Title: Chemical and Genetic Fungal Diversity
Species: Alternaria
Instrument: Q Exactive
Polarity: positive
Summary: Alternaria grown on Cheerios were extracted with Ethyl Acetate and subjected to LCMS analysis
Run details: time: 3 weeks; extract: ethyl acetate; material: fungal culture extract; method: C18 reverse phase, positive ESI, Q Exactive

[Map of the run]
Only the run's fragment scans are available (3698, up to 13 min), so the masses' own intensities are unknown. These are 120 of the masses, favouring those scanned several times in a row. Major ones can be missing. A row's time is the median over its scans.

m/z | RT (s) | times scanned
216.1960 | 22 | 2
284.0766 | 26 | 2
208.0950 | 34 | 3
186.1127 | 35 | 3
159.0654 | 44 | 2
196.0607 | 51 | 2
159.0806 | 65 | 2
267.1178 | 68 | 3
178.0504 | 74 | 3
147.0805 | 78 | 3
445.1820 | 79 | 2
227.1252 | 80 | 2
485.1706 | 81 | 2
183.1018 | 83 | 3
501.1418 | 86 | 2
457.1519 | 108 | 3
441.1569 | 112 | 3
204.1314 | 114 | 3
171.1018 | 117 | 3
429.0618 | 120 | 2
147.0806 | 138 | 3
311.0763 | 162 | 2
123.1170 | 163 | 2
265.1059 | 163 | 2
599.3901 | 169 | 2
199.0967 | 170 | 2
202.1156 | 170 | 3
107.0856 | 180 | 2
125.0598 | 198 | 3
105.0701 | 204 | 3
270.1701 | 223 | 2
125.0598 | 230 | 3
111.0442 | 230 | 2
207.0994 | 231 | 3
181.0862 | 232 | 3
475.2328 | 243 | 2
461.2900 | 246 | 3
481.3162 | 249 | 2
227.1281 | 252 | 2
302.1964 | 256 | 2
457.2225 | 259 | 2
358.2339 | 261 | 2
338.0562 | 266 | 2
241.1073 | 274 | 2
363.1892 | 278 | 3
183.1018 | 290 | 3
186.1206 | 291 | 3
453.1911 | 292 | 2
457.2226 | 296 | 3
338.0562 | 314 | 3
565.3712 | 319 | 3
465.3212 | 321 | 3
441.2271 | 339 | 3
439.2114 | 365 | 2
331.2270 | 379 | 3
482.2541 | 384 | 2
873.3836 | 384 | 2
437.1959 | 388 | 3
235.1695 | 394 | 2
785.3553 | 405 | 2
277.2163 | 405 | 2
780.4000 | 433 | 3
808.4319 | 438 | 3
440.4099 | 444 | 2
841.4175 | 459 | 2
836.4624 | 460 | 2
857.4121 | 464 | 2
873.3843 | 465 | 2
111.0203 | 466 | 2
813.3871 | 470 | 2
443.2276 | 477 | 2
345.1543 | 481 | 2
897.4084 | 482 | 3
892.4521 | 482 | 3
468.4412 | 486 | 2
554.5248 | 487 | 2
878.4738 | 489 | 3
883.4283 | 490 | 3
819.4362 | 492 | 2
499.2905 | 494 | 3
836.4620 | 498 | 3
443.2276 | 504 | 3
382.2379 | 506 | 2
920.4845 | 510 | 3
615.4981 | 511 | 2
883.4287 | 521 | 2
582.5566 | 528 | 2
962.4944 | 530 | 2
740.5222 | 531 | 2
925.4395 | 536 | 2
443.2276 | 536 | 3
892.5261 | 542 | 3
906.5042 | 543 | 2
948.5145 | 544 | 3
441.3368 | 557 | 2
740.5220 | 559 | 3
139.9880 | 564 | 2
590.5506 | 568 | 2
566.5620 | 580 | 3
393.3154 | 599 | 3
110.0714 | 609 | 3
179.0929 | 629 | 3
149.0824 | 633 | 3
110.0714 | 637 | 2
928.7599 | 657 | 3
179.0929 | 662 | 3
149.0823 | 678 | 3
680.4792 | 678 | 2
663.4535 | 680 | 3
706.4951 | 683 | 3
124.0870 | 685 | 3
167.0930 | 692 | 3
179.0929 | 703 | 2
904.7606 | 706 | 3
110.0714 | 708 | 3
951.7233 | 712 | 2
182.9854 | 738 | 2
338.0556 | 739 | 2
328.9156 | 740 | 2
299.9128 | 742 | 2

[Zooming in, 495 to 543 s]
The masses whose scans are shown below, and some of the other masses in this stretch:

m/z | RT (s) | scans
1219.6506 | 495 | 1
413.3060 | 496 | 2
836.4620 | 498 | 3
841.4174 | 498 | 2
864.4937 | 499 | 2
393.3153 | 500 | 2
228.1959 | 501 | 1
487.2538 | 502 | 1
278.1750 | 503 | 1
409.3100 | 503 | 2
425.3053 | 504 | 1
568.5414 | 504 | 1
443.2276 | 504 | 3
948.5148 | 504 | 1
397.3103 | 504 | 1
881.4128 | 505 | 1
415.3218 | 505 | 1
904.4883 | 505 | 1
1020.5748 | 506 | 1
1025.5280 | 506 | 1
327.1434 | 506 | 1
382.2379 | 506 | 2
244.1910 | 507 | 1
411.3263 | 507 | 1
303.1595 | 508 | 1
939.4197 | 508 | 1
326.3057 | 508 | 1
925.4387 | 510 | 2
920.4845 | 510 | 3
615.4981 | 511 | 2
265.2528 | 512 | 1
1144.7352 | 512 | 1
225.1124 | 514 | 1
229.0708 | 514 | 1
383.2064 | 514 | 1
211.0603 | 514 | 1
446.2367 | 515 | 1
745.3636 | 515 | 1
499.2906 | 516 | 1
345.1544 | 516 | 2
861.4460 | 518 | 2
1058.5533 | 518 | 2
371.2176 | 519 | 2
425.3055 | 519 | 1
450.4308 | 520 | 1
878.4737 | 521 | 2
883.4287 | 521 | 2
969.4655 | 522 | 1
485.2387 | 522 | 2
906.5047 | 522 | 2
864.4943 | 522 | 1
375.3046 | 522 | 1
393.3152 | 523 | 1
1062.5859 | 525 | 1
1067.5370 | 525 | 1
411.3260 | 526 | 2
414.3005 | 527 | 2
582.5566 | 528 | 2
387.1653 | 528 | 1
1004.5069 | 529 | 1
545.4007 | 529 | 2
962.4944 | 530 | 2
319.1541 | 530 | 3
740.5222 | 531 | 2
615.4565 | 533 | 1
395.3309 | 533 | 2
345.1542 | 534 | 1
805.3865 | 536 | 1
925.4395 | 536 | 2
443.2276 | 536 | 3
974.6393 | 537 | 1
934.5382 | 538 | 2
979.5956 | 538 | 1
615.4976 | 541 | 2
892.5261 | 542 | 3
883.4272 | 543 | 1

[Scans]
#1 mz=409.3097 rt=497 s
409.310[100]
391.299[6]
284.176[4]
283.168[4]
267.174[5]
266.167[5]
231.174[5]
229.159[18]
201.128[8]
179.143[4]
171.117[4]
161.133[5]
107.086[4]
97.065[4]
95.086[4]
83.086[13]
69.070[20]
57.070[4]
Ion formula C28H41O2+; adduct and structure open. Estimated probability 0.94.
Peak formulas, by exact mass:
  409.310 precursor
  391.299 C28H39O+ (loss of H2O)
  267.174 C19H23O+
  266.167 C19H22O+•
  231.174 C16H23O+
  229.159 C16H21O+
  201.128 C14H17O+
  179.143 C12H19O+
  171.117 C13H15+
  161.133 C12H17+
  107.086 C8H11+
  97.065 C6H9O+
  95.086 C7H11+
  83.086 C6H11+
  69.070 C5H9+
  57.070 C4H9+

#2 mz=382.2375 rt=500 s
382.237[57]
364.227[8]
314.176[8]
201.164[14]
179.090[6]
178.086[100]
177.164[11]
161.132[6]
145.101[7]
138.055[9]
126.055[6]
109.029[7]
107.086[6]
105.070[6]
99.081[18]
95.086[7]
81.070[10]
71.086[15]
Ion formula C24H32NO3+; adduct and structure open. Estimated probability 1.00.
Chance of each structure:
  0.06 CC=CC=CC1C=CC2CC(C)CCC2C1(C)C(=O)c1c(O)[nH]c(C(C)O)c1O as [M+H-H2O]+
  0.04 CC=CC=CC1C=CC2CC(C)CCC2C1(C)C(=O)C1=C(O)C(=CC)NC1=O as [M+H]+ (in silico)
  0.90 other
Peak formulas, by exact mass:
  382.237 precursor
  364.227 C24H30NO2+ (loss of H2O)
  314.176 C19H24NO3+ (loss of C5H8)
  201.164 C15H21+
  178.086 C10H12NO2+
  177.164 C13H21+
  161.132 C12H17+
  145.101 C11H13+
  138.055 C7H8NO2+
  126.055 C6H8NO2+
  109.029 C6H5O2+
  107.086 C8H11+
  105.070 C8H9+
  99.081 C6H11O+
  95.086 C7H11+
  81.070 C6H9+
  71.086 C5H11+

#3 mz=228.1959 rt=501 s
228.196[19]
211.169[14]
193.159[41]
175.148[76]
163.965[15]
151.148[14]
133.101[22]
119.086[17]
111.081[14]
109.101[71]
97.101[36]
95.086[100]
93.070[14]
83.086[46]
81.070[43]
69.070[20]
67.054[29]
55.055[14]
Ion formula C13H26NO2+; adduct and structure open. Estimated probability 1.00. Class: Fatty Acyls.
Peak formulas, by exact mass:
  228.196 precursor
  211.169 C13H23O2+ (loss of NH3)
  193.159 C13H21O+ (loss of H2O + NH3)
  175.148 C13H19+ (loss of 2 H2O + NH3)
  151.148 C11H19+ (loss of C2H7NO2)
  133.101 C10H13+
  119.086 C9H11+
  111.081 C7H11O+
  109.101 C8H13+
  97.101 C7H13+
  95.086 C7H11+
  93.070 C7H9+
  83.086 C6H11+
  81.070 C6H9+
  69.070 C5H9+
  67.054 C5H7+
  55.055 C4H7+

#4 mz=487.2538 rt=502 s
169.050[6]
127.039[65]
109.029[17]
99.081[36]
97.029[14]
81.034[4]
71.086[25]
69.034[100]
Ion formula C24H39O10+; adduct and structure open. Estimated probability 0.99.
Peak formulas, by exact mass:
  169.050 C8H9O4+
  127.039 C6H7O3+
  109.029 C6H5O2+
  99.081 C6H11O+
  97.029 C5H5O2+
  81.034 C5H5O+
  71.086 C5H11+
  69.034 C4H5O+

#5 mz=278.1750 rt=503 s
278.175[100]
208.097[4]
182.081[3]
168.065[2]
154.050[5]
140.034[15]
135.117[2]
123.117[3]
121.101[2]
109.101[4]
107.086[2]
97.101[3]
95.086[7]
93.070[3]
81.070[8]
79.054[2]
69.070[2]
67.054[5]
Ion formula C16H24NO3+; adduct and structure open. Estimated probability 1.00.
Peak formulas, by exact mass:
  278.175 precursor
  208.097 C11H14NO3+ (loss of C5H10)
  182.081 C9H12NO3+ (loss of C7H12)
  168.065 C8H10NO3+
  154.050 C7H8NO3+
  140.034 C6H6NO3+
  135.117 C10H15+
  123.117 C9H15+
  109.101 C8H13+
  107.086 C8H11+
  97.101 C7H13+
  95.086 C7H11+
  93.070 C7H9+
  81.070 C6H9+
  79.054 C6H7+
  69.070 C5H9+
  67.054 C5H7+

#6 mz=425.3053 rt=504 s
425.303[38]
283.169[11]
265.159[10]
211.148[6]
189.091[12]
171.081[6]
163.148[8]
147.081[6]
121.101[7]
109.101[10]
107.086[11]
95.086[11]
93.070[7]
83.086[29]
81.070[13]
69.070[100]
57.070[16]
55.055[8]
Ion formula C28H41O3+; adduct and structure open. Estimated probability 1.00.
Peak formulas, by exact mass:
  425.303 precursor
  283.169 C19H23O2+
  265.159 C19H21O+
  211.148 C16H19+
  189.091 C12H13O2+
  171.081 C12H11O+
  163.148 C12H19+
  147.081 C10H11O+
  109.101 C8H13+
  107.086 C8H11+
  95.086 C7H11+
  93.070 C7H9+
  83.086 C6H11+
  81.070 C6H9+
  69.070 C5H9+
  57.070 C4H9+
  55.055 C4H7+

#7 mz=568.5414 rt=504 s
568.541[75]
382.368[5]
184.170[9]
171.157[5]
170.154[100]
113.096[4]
C34H70N3O3+ fits the precursor's mass; [M+H]+ of C34H69N3O3. Structure not assigned.
Peak formulas, by exact mass:
  568.541 precursor
  382.368 C24H48NO2+
  184.170 C11H22NO+
  170.154 C10H20NO+
  113.096 C7H13O+

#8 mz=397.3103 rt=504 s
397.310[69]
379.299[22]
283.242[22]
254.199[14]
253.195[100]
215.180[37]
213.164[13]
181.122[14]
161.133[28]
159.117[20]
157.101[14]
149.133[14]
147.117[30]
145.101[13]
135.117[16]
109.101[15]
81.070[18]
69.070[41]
Ion formula C27H41O2+; adduct and structure open. Estimated probability 1.00.
Peak formulas, by exact mass:
  397.310 precursor
  379.299 C27H39O+ (loss of H2O)
  283.242 C21H31+
  253.195 C19H25+
  215.180 C16H23+
  213.164 C16H21+
  181.122 C11H17O2+
  161.133 C12H17+
  159.117 C12H15+
  157.101 C12H13+
  149.133 C11H17+
  147.117 C11H15+
  145.101 C11H13+
  135.117 C10H15+
  109.101 C8H13+
  81.070 C6H9+
  69.070 C5H9+

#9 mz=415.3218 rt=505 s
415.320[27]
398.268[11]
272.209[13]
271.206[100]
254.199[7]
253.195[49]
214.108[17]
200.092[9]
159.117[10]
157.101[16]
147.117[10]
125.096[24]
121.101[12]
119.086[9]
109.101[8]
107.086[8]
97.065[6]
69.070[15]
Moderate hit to diosgenin, CC1CCC2(OC1)OC1CC3C4CC=C5CC(O)CCC5(C)C4CCC3(C)C1C2C; C27H42O3 as [M+H]+. The formula is firmer than the structure.
Peak formulas, by exact mass:
  415.320 precursor
  271.206 C19H27O+
  253.195 C19H25+
  159.117 C12H15+
  157.101 C12H13+
  147.117 C11H15+
  125.096 C8H13O+
  119.086 C9H11+
  109.101 C8H13+
  107.086 C8H11+

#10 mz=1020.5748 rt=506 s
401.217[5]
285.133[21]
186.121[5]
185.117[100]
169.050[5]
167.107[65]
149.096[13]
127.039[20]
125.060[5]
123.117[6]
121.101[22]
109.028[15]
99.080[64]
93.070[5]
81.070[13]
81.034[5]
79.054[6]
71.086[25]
Small ions: 167.107 C10H15O2+, 149.096 C10H13O+, 127.039 C6H7O3+, 125.060 C7H9O2+, 123.117 C9H15+, 109.028 C6H5O2+, 99.080 C6H11O+, 93.070 C7H9+, 81.070 C6H9+, 79.054 C6H7+, 71.086 C5H11+.

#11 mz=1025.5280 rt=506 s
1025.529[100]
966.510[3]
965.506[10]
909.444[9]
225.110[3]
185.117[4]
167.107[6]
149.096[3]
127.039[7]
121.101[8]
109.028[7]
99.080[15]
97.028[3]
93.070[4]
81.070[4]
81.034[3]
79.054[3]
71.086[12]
Losses from the precursor: C2H4O2 to 965.506. Small ions: 149.096 C10H13O+, 127.039 C6H7O3+, 109.028 C6H5O2+, 99.080 C6H11O+, 97.028 C5H5O2+, 93.070 C7H9+, 81.070 C6H9+, 81.034 C5H5O+, 79.054 C6H7+, 71.086 C5H11+.

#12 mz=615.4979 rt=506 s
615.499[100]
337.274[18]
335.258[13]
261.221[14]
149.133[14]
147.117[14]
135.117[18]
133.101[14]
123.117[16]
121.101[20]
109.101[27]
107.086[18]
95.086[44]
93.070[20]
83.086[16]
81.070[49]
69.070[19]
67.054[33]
Ion C39H67O5+, likely [M+H]+ of C39H66O5; structure open. Estimated probability 0.96.
Peak formulas, by exact mass:
  615.499 precursor
  337.274 C21H37O3+
  335.258 C21H35O3+
  261.221 C18H29O+
  149.133 C11H17+
  147.117 C11H15+
  135.117 C10H15+
  133.101 C10H13+
  123.117 C9H15+
  109.101 C8H13+
  107.086 C8H11+
  95.086 C7H11+
  93.070 C7H9+
  83.086 C6H11+
  81.070 C6H9+
  69.070 C5H9+
  67.054 C5H7+

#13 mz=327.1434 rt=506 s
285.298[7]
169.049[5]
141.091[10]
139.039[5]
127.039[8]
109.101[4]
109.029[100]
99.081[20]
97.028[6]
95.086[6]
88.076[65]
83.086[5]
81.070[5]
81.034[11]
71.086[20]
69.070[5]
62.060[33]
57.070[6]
Ion formula C16H23O7+; adduct and structure open. Estimated probability 0.99.
Peak formulas, by exact mass:
  169.049 C8H9O4+
  141.091 C8H13O2+
  139.039 C7H7O3+
  127.039 C6H7O3+
  109.101 C8H13+
  109.029 C6H5O2+
  99.081 C6H11O+
  97.028 C5H5O2+
  95.086 C7H11+
  83.086 C6H11+
  81.070 C6H9+
  81.034 C5H5O+
  71.086 C5H11+
  69.070 C5H9+
  57.070 C4H9+

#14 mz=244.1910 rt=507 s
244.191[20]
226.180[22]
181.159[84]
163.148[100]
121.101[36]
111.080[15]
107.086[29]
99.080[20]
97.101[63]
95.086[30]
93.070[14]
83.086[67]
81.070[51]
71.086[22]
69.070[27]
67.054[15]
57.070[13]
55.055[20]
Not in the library, but it fragments like Brassylic acid (O=C(O)CCCCCCCCCCCC(=O)O) offset by -0.9840 = +HN -O. Ion C13H26NO3+, neutral C13H25NO3. Reads as O replaced by NH (such as acid to amide). The scaffold is a hypothesis.
Peak formulas, by exact mass:
  244.191 precursor
  226.180 C13H24NO2+ (loss of H2O)
  181.159 C12H21O+ (loss of CH5NO2)
  163.148 C12H19+
  111.080 C7H11O+
  107.086 C8H11+
  97.101 C7H13+
  95.086 C7H11+
  93.070 C7H9+
  83.086 C6H11+
  81.070 C6H9+
  71.086 C5H11+
  69.070 C5H9+
  67.054 C5H7+
  57.070 C4H9+
  55.055 C4H7+

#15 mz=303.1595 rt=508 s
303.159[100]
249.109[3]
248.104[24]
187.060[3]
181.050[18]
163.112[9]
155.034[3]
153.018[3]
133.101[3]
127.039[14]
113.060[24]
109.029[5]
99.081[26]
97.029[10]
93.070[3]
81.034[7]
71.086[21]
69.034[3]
Ion C18H23O4+, likely [M+H]+ of C18H22O4; structure open. Estimated probability 0.75.
Chance of each structure for C18H22O4 [M+H]+:
  0.09 prosolanapyrone III, CC=CC=CCCCCC=Cc1cc(OC)c(C=O)c(=O)o1
  0.05 Solanapyrone A, COc1cc(C2C(C)C=CC3CCCCC32)oc(=O)c1C=O
  0.86 other
Peak formulas, by exact mass:
  303.159 precursor
  248.104 C14H16O4+•
  181.050 C9H9O4+
  163.112 C11H15O+
  155.034 C7H7O4+
  153.018 C7H5O4+
  133.101 C10H13+
  127.039 C6H7O3+
  113.060 C6H9O2+
  109.029 C6H5O2+
  99.081 C6H11O+
  97.029 C5H5O2+
  93.070 C7H9+
  81.034 C5H5O+
  71.086 C5H11+
  69.034 C4H5O+

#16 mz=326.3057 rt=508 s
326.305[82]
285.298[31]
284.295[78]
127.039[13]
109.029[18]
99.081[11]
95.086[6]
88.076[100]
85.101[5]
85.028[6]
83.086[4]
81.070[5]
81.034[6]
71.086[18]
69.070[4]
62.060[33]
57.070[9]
Ion formula C20H40NO2+; adduct and structure open. Estimated probability 0.99.
Peak formulas, by exact mass:
  326.305 precursor
  284.295 C18H38NO+ (loss of C2H2O)
  99.081 C6H11O+
  95.086 C7H11+
  88.076 C4H10NO+
  85.101 C6H13+
  85.028 C4H5O2+
  83.086 C6H11+
  81.070 C6H9+
  81.034 C5H5O+
  71.086 C5H11+
  69.070 C5H9+
  62.060 C2H8NO+
  57.070 C4H9+

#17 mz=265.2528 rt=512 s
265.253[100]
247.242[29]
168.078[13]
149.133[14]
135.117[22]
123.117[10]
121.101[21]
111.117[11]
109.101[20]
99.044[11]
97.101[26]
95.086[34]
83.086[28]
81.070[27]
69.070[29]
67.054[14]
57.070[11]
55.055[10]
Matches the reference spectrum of FA 18:1: C18H34O2, ion [M+H-H2O]+.
Peak formulas, by exact mass:
  265.253 precursor
  247.242 C18H31+ (loss of H2O)
  149.133 C11H17+
  135.117 C10H15+
  123.117 C9H15+
  111.117 C8H15+
  109.101 C8H13+
  97.101 C7H13+
  95.086 C7H11+
  83.086 C6H11+
  81.070 C6H9+
  69.070 C5H9+
  67.054 C5H7+
  57.070 C4H9+
  55.055 C4H7+

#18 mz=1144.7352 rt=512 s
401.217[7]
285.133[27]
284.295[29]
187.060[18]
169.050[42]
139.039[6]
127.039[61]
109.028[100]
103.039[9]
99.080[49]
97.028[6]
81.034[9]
Small ions: 169.050 C8H9O4+, 139.039 C7H7O3+, 127.039 C6H7O3+, 109.028 C6H5O2+, 103.039 C4H7O3+, 99.080 C6H11O+, 97.028 C5H5O2+, 81.034 C5H5O+.

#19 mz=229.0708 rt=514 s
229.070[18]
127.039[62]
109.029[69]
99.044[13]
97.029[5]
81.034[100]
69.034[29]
Ion formula C10H13O6+; adduct and structure open. Estimated probability 1.00.
Peak formulas, by exact mass:
  229.070 precursor
  127.039 C6H7O3+
  109.029 C6H5O2+
  99.044 C5H7O2+
  97.029 C5H5O2+
  81.034 C5H5O+
  69.034 C4H5O+

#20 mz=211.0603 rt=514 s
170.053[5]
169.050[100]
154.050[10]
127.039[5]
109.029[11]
Ion formula C10H11O5+; adduct and structure open. Estimated probability 1.00.
Peak formulas, by exact mass:
  169.050 C8H9O4+ (loss of C2H2O)
  127.039 C6H7O3+ (loss of C4H4O2)
  109.029 C6H5O2+

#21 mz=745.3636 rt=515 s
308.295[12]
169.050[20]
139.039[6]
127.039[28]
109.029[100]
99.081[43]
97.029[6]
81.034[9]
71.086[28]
Small ions: 169.050 C8H9O4+, 139.039 C7H7O3+, 127.039 C6H7O3+, 109.029 C6H5O2+, 99.081 C6H11O+, 97.029 C5H5O2+, 81.034 C5H5O+, 71.086 C5H11+.

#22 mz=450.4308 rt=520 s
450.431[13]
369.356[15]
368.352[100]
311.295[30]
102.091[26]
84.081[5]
Ion formula C29H56NO2+; adduct and structure open. Estimated probability 0.97.
Peak formulas, by exact mass:
  450.431 precursor
  368.352 C23H46NO2+ (loss of C6H10)
  311.295 C20H39O2+
  102.091 C5H12NO+
  84.081 C5H10N+

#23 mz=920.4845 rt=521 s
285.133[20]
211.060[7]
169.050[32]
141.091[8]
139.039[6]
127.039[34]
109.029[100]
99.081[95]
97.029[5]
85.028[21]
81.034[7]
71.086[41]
Ion C44H74NO19+, likely [M+NH4]+ of C44H70O19; structure open. Estimated probability 0.91.
Peak formulas, by exact mass:
  285.133 C14H21O6+
  211.060 C10H11O5+
  169.050 C8H9O4+
  141.091 C8H13O2+
  139.039 C7H7O3+
  127.039 C6H7O3+
  109.029 C6H5O2+
  99.081 C6H11O+
  97.029 C5H5O2+
  85.028 C4H5O2+
  81.034 C5H5O+
  71.086 C5H11+

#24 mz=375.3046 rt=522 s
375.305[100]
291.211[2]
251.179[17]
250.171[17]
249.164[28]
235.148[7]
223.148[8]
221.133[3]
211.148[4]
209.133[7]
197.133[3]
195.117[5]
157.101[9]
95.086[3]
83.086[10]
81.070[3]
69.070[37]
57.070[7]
Ion formula C28H39+; adduct and structure open. Estimated probability 1.00.
Peak formulas, by exact mass:
  375.305 precursor
  291.211 C22H27+ (loss of C6H12)
  251.179 C19H23+
  250.171 C19H22+•
  249.164 C19H21+
  235.148 C18H19+
  223.148 C17H19+
  221.133 C17H17+
  211.148 C16H19+
  209.133 C16H17+
  197.133 C15H17+
  195.117 C15H15+
  157.101 C12H13+
  95.086 C7H11+
  83.086 C6H11+
  81.070 C6H9+
  69.070 C5H9+
  57.070 C4H9+

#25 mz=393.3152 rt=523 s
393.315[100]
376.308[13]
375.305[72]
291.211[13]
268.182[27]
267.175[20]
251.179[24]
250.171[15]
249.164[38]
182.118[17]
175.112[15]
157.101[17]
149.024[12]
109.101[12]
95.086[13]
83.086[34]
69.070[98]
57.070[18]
Ion formula C28H41O+; adduct and structure open. Estimated probability 0.96. Class: Steroids and steroid derivatives.
Peak formulas, by exact mass:
  393.315 precursor
  375.305 C28H39+ (loss of H2O)
  291.211 C22H27+
  268.182 C19H24O+•
  267.175 C19H23O+
  251.179 C19H23+
  249.164 C19H21+
  175.112 C12H15O+
  157.101 C12H13+
  109.101 C8H13+
  95.086 C7H11+
  83.086 C6H11+
  69.070 C5H9+
  57.070 C4H9+

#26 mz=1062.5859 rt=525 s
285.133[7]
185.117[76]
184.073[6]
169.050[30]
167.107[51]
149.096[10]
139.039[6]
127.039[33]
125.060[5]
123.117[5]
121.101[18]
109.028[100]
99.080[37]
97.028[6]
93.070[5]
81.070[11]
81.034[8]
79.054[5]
Small ions: 169.050 C8H9O4+, 167.107 C10H15O2+, 149.096 C10H13O+, 139.039 C7H7O3+, 127.039 C6H7O3+, 109.028 C6H5O2+, 99.080 C6H11O+, 97.028 C5H5O2+, 93.070 C7H9+, 81.070 C6H9+, 81.034 C5H5O+, 79.054 C6H7+.

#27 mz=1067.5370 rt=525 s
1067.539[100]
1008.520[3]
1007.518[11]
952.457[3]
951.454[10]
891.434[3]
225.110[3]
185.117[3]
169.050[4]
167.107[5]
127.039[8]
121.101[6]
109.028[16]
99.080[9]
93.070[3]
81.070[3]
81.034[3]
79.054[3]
Losses from the precursor: C2H4O2 to 1007.518. Small ions: 169.050 C8H9O4+, 127.039 C6H7O3+, 109.028 C6H5O2+, 99.080 C6H11O+, 93.070 C7H9+, 81.070 C6H9+, 81.034 C5H5O+, 79.054 C6H7+.

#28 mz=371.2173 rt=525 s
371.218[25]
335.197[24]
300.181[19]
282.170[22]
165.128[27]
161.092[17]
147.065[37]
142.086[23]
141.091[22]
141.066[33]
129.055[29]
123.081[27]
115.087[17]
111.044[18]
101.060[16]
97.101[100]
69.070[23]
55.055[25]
Losses from the precursor: 2 H2O to 335.197. Ranked ion formulas (unconfirmed): C18H31N2O6+, score 0.53. Under C18H31N2O6+: fragment formulas: 335.197 C18H27N2O4+, 300.181 C15H26NO5+, 282.170 C15H24NO4+, 165.128 C11H17O+, 161.092 C6H13N2O3+, 147.065 C6H11O4+, 142.086 C7H12NO2+, 141.091 C8H13O2+, 141.066 C6H9N2O2+, 129.055 C6H9O3+, 123.081 C8H11O+, 115.087 C5H11N2O+, 111.044 C6H7O2+, 101.060 C5H9O2+, 97.101 C7H13+, 69.070 C5H9+, 55.055 C4H7+.

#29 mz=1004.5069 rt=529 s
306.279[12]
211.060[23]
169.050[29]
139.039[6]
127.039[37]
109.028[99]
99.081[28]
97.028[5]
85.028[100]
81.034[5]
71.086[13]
Ion C48H78NO21+, likely [M+NH4]+ of C48H74O21; structure open. Estimated probability 0.95.
Peak formulas, by exact mass:
  306.279 C20H36NO+
  211.060 C10H11O5+
  169.050 C8H9O4+
  139.039 C7H7O3+
  127.039 C6H7O3+
  109.028 C6H5O2+
  99.081 C6H11O+
  97.028 C5H5O2+
  85.028 C4H5O2+
  81.034 C5H5O+
  71.086 C5H11+

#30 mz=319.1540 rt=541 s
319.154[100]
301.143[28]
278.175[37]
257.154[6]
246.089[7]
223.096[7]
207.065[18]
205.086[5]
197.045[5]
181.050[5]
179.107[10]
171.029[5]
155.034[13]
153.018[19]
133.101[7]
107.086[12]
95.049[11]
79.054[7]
Ion C18H23O5+, likely [M+H]+ of C18H22O5; structure open. Estimated probability 0.85.
Peak formulas, by exact mass:
  319.154 precursor
  301.143 C18H21O4+ (loss of H2O)
  257.154 C17H21O2+ (loss of CH2O3)
  246.089 C14H14O4+•
  223.096 C12H15O4+ (loss of C6H8O)
  207.065 C11H11O4+
  205.086 C12H13O3+
  197.045 C9H9O5+
  181.050 C9H9O4+
  179.107 C11H15O2+
  171.029 C7H7O5+
  155.034 C7H7O4+
  153.018 C7H5O4+
  133.101 C10H13+
  107.086 C8H11+
  95.049 C6H7O+
  79.054 C6H7+

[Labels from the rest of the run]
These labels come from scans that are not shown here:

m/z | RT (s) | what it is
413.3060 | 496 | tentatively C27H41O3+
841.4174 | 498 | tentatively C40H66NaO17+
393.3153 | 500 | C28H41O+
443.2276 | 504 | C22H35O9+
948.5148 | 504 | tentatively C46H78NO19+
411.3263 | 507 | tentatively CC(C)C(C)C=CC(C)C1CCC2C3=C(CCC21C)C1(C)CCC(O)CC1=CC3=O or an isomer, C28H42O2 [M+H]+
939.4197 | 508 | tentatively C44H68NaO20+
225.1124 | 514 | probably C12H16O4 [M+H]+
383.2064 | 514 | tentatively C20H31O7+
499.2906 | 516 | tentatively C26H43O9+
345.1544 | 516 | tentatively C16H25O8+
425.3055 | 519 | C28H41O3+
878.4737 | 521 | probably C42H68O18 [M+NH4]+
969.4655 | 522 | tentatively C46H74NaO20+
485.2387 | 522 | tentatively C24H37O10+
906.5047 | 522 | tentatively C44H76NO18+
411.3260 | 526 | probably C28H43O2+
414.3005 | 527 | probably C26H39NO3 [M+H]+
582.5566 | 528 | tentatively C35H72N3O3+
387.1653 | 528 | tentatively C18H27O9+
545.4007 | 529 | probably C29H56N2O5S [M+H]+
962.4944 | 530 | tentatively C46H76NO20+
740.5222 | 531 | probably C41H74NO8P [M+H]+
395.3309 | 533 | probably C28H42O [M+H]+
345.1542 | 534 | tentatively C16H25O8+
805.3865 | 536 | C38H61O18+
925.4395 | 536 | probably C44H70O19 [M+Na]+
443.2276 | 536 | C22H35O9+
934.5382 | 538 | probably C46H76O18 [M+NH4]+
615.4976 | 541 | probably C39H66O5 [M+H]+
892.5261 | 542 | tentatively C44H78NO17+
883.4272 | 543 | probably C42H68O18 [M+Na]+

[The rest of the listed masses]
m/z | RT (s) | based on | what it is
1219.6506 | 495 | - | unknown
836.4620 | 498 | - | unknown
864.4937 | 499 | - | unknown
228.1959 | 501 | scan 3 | C13H26NO2+
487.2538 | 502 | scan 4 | C24H39O10+
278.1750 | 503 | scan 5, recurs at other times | C16H24NO3+ (perhaps background, or a peak's tail)
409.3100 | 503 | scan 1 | C28H41O2+
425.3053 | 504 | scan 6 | C28H41O3+
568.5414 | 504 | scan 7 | probably C34H69N3O3 [M+H]+
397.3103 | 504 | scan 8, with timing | probably [M+H-H2O]+ of the molecule that gives 415.3218 (tentatively diosgenin or an isomer)
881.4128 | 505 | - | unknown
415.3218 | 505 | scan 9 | tentatively diosgenin or an isomer, C27H42O3 [M+H]+
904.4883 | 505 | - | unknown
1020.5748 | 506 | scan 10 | unknown
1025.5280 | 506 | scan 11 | unknown
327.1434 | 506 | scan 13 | C16H23O7+
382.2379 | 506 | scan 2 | C24H32NO3+
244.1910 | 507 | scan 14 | C13H26NO3+
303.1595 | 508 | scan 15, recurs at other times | probably C18H22O4 [M+H]+ (perhaps background, or a peak's tail)
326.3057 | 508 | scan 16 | C20H40NO2+
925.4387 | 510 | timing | probably [M+Na]+ of the molecule that gives 920.4845 (C44H70O19)
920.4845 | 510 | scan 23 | probably C44H70O19 [M+NH4]+
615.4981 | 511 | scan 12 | probably C39H66O5 [M+H]+
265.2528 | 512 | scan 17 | putatively FA 18:1, C18H34O2 [M+H-H2O]+
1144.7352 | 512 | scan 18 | unknown
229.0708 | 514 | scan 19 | C10H13O6+
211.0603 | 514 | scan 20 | C10H11O5+
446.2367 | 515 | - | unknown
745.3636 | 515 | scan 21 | unknown
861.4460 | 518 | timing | probably [M+H]+ of the molecule that gives 878.4737 (C42H68O18)
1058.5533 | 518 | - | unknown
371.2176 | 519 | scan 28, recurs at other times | unknown (perhaps background, or a peak's tail)
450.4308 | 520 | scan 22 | C29H56NO2+
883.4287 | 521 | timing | probably [M+Na]+ of the molecule that gives 878.4737 (C42H68O18)
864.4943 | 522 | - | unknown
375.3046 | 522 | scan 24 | C28H39+
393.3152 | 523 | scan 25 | C28H41O+
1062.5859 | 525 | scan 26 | unknown
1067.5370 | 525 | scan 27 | unknown
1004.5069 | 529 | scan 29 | probably C48H74O21 [M+NH4]+
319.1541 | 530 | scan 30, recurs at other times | probably C18H22O5 [M+H]+ (perhaps background, or a peak's tail)
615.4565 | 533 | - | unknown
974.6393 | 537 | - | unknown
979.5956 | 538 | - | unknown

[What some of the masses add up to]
- At 505 s, 2 masses probably come from one molecule, tentatively diosgenin or an isomer (C27H42O3): 415.3218 [M+H]+ and 397.3103 [M+H-H2O]+.
- At 510 s, 2 masses probably come from one molecule, C44H70O19: 920.4845 [M+NH4]+ and 925.4387 [M+Na]+.
- At 521 s, 3 masses probably come from one molecule, C42H68O18: 878.4737 [M+NH4]+, 861.4460 [M+H]+ and 883.4287 [M+Na]+.